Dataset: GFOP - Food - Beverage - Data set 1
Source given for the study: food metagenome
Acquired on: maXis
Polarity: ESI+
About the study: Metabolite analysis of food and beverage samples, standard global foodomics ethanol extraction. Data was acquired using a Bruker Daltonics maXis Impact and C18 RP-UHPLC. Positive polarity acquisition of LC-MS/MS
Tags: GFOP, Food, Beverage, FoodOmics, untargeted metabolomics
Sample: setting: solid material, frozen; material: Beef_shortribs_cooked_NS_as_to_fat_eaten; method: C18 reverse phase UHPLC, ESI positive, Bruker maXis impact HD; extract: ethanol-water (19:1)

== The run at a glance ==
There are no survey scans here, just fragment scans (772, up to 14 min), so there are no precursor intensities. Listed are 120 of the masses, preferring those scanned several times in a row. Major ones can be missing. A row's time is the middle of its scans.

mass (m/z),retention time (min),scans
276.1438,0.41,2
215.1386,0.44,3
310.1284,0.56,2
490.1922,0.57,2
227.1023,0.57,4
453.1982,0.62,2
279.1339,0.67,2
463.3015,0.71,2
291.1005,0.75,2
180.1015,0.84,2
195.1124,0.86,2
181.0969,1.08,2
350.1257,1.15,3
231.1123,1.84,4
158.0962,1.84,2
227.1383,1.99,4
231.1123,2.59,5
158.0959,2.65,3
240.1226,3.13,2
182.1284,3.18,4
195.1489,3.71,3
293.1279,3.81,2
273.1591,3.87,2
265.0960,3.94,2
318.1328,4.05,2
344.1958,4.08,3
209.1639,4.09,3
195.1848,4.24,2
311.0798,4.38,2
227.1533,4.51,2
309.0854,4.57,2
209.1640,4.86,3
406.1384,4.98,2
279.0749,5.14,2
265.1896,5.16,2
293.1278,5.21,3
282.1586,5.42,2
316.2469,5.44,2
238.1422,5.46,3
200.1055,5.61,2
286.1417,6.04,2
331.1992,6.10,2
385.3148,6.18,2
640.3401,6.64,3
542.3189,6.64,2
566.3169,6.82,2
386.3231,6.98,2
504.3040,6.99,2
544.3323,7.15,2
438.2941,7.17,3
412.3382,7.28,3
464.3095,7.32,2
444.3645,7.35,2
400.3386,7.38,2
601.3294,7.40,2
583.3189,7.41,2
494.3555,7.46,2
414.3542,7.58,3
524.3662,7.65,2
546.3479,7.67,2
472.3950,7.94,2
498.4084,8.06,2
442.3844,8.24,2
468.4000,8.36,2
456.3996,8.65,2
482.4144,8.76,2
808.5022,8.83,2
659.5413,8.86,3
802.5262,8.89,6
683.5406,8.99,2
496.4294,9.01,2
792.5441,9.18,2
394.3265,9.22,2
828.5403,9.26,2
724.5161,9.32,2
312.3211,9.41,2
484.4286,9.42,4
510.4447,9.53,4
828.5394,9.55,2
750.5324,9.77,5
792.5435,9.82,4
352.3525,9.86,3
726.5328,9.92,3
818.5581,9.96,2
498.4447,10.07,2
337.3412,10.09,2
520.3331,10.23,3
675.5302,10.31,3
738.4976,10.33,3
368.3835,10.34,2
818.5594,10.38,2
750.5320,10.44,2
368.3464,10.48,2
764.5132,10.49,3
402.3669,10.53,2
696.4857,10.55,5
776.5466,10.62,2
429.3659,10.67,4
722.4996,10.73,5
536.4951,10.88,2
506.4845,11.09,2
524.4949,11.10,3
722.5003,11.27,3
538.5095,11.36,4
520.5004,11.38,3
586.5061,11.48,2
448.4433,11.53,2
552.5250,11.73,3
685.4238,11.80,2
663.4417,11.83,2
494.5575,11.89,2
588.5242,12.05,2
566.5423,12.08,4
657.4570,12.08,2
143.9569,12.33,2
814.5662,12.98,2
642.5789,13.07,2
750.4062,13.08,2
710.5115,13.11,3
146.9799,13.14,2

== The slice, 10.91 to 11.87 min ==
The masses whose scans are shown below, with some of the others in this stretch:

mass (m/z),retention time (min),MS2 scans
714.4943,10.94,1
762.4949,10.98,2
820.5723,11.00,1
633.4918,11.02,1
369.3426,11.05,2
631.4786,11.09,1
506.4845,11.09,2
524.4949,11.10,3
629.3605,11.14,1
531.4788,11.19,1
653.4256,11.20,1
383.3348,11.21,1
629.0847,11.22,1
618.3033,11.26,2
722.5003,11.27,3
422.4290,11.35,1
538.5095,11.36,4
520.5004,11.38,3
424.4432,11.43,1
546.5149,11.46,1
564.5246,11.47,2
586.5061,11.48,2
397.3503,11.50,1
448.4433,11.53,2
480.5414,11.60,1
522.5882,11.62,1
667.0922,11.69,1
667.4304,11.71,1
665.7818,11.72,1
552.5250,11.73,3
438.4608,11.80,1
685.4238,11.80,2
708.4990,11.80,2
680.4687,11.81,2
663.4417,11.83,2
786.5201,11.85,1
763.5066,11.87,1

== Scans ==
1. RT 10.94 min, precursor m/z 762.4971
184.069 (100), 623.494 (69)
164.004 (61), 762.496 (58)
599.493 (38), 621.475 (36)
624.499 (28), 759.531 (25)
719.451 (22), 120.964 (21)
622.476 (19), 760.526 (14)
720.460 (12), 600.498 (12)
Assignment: Ion formula probably C41H74NNaO8P+. Likely class: Glycerophospholipids.
Peak formulas, by exact mass:
  m/z 719.451 C39H69NaO8P+ loss of C2H5N
  m/z 720.460 C38H68NNaO8P+ loss of C3H6
  m/z 762.496 C41H74NNaO8P+ (precursor)

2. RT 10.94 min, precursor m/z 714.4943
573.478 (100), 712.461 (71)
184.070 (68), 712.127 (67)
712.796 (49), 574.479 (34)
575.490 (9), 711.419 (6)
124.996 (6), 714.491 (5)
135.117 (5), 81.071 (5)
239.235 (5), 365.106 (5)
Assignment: Ion formula probably C39H73NO8P+. This scan alone may not settle the call.

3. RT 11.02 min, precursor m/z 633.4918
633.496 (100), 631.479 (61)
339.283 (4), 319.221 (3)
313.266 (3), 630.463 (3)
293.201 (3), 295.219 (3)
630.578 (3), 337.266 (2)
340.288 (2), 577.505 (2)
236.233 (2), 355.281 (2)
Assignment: Ion formula probably C37H68NaO6+. What was isolated is the M+2 isotope of that ion.

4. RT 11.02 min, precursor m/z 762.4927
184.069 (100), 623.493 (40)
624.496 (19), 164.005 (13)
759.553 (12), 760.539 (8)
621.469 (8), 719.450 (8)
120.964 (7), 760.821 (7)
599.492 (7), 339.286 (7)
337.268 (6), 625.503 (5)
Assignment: Ion formula probably C41H74NNaO8P+. Likely class: Glycerophospholipids.

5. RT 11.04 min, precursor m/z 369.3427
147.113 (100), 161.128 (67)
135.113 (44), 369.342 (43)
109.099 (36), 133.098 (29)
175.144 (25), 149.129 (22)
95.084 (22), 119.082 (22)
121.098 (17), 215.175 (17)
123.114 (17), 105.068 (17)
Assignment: Ranked ion formulas (unconfirmed): C22H45N2O2+ 0.14.

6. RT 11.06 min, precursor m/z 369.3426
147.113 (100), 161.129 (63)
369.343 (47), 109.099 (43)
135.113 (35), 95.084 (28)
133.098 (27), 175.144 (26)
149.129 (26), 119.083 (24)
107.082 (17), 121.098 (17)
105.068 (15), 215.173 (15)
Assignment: Ranked ion formulas (unconfirmed): C22H45N2O2+ 0.15.

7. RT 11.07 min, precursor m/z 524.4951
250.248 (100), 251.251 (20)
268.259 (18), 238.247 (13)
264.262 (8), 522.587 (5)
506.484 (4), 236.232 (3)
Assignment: Ion formula probably C33H66NO3+. This scan alone may not settle the call. Much of the strong signal is not assigned to this ion.

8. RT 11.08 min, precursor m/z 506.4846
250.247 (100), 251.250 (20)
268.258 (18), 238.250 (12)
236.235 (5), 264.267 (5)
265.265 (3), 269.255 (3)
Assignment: Ion formula probably C33H64NO2+. This scan alone may not settle the call. Much of the strong signal is not assigned to this ion.

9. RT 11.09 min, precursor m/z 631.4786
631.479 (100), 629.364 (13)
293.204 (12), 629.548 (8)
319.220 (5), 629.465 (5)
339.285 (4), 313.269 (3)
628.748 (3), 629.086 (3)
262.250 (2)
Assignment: Ion formula probably C37H66NaO6+. What was isolated is the M+2 isotope of that ion.

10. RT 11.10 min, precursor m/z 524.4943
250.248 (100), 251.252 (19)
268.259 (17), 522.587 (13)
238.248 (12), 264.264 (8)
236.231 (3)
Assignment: Ion formula probably C33H66NO3+. This scan alone may not settle the call. Much of the strong signal is not assigned to this ion.

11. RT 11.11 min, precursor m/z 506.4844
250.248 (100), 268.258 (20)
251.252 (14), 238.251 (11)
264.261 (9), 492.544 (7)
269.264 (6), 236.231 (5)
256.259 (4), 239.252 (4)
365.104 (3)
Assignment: Ion formula probably C33H64NO2+. This scan alone may not settle the call. Much of the strong signal is not assigned to this ion.

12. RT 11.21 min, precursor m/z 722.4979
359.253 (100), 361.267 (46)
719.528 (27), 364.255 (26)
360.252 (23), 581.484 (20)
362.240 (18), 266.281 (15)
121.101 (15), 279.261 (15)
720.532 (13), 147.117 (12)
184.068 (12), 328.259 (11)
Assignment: Precursor loses C2H8NO4P to 581.484.

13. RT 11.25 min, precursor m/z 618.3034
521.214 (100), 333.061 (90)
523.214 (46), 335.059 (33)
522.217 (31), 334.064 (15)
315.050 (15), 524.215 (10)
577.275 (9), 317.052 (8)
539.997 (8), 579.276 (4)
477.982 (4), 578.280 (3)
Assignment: Ranked ion formulas (unconfirmed): C36H44NO8+ 0.13.

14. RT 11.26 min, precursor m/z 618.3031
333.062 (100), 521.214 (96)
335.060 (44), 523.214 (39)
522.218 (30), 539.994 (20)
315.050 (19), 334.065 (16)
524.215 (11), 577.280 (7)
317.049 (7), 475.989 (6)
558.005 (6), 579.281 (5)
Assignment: Ranked ion formulas (unconfirmed): C36H44NO8+ 0.09.

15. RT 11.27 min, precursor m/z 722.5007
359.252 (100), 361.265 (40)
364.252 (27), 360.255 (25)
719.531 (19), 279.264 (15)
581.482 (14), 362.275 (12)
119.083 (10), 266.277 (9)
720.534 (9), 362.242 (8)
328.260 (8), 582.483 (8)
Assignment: Ion formula probably C41H73NO7P+. This scan alone may not settle the call.
Peak formulas, by exact mass:
  m/z 119.083 C9H11+
  m/z 279.264 C19H35O+
  m/z 328.260 C22H34NO+

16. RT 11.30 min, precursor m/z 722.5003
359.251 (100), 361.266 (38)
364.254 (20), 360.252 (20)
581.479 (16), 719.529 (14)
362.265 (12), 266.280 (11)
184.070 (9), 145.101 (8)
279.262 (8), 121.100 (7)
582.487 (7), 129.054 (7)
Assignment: Ion formula probably C41H73NO7P+. This scan alone may not settle the call.
Peak formulas, by exact mass:
  m/z 121.100 C9H13+
  m/z 129.054 C6H9O3+
  m/z 145.101 C11H13+
  m/z 266.280 C18H36N+
  m/z 362.265 C22H36NO3+

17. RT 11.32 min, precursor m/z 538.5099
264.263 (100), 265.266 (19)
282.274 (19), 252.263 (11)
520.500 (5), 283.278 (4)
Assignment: Ion formula probably C34H68NO3+. This scan alone may not settle the call. Much of the strong signal is not assigned to this ion.

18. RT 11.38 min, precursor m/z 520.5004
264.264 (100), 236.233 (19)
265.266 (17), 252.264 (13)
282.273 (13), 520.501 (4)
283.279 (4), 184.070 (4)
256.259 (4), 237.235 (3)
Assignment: Ion formula probably C34H66NO2+. This ion alone may not settle the call. Much of the strong signal is not assigned to this ion.

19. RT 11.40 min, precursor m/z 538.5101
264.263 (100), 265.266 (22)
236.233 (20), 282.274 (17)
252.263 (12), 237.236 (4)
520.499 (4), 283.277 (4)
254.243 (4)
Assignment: Ion formula probably C34H68NO3+. This scan alone may not settle the call. Much of the strong signal is not assigned to this ion.

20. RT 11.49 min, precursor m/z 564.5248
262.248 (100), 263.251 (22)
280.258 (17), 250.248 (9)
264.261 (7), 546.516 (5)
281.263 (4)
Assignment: Ion formula probably C36H70NO3+. This scan alone may not settle the call. Much of the strong signal is not assigned to this ion.

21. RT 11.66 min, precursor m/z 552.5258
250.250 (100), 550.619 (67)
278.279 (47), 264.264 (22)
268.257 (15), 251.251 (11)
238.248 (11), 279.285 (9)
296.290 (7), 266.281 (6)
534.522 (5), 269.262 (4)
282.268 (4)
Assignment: Ion formula probably C35H70NO3+. This scan alone may not settle the call. Much of the strong signal is not assigned to this ion.

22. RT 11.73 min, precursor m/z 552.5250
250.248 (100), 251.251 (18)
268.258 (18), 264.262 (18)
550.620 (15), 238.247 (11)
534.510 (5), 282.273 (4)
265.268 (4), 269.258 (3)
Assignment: Ion formula probably C35H70NO3+. This scan alone may not settle the call. Much of the strong signal is not assigned to this ion.

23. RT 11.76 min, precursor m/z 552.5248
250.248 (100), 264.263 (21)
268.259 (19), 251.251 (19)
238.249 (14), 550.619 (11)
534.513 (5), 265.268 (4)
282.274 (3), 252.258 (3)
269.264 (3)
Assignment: Ion formula probably C35H70NO3+. This scan alone may not settle the call. Much of the strong signal is not assigned to this ion.

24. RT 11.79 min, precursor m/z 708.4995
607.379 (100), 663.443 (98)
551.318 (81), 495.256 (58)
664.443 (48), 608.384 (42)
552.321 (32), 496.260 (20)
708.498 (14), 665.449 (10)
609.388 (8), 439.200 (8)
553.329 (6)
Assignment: Ranked ion formulas (unconfirmed): C40H70NO9+ 0.38. Precursor loses C2H7N to 663.443.

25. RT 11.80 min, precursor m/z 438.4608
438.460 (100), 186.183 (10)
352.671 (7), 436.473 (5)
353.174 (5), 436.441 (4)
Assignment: Ion formula probably C29H60NO+. This scan alone may not settle the call.

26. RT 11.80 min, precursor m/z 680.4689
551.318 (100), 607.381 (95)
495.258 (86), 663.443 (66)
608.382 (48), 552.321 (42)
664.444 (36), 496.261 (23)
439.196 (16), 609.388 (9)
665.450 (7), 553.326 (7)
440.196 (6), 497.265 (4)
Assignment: Ion formula probably C42H67NO4P+.
Peak formulas, by exact mass:
  m/z 439.196 C26H32O4P+
  m/z 440.196 C25H31NO4P+
  m/z 495.258 C30H40O4P+ loss of C12H27N
  m/z 608.382 C37H55NO4P+ loss of C5H12
  m/z 663.443 C42H64O4P+ loss of NH3
  m/z 664.444 C41H63NO4P+ loss of CH4

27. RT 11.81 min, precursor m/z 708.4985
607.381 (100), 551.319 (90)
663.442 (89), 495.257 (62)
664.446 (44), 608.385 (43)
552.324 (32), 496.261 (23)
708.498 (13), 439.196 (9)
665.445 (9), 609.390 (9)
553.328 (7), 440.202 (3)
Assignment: Ranked ion formulas (unconfirmed): C40H70NO9+ 0.20. Precursor loses C2H7N to 663.442.

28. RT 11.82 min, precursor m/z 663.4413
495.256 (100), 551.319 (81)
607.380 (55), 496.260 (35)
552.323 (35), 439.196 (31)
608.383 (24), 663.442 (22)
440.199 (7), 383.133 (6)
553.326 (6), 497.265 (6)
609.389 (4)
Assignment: Ion formula probably C42H64O4P+. This scan alone may not settle the call. Much of the strong signal is not assigned to this ion.

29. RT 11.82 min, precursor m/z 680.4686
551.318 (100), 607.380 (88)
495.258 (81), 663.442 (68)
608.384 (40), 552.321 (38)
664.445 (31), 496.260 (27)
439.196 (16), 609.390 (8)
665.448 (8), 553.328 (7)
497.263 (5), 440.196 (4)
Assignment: Ion formula probably C42H67NO4P+.

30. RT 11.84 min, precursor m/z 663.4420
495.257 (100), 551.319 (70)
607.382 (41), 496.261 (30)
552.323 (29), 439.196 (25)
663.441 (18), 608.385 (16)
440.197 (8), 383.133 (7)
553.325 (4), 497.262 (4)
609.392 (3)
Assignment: Ion formula probably C42H64O4P+. This scan alone may not settle the call. Much of the strong signal is not assigned to this ion.

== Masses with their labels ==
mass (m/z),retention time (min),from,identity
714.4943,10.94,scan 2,tentatively C39H73NO8P+
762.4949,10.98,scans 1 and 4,tentatively C41H74NNaO8P+
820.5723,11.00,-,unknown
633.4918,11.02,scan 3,perhaps an isotope peak of C37H68NaO6+
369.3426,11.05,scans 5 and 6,unknown
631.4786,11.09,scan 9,perhaps an isotope peak of C37H66NaO6+
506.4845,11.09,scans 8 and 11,tentatively C33H64NO2+ (the spectrum may be mixed)
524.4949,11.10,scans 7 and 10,tentatively C33H66NO3+ (the spectrum may be mixed)
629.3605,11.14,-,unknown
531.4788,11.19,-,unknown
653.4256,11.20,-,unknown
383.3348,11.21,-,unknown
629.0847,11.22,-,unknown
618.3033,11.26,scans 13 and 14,unknown
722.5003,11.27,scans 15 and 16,tentatively C41H73NO7P+
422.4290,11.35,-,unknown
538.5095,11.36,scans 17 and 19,tentatively C34H68NO3+ (the spectrum may be mixed)
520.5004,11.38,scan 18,tentatively C34H66NO2+ (the spectrum may be mixed)
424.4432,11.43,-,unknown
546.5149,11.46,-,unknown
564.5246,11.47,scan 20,tentatively C36H70NO3+ (the spectrum may be mixed)
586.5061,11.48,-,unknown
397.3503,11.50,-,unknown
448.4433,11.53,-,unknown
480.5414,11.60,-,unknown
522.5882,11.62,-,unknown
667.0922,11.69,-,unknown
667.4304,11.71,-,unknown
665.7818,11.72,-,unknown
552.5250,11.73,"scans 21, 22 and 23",tentatively C35H70NO3+ (the spectrum may be mixed)
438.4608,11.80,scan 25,tentatively C29H60NO+
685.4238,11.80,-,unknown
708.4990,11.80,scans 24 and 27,unknown
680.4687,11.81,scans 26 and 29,tentatively C42H67NO4P+
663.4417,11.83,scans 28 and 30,tentatively C42H64O4P+ (the spectrum may be mixed)
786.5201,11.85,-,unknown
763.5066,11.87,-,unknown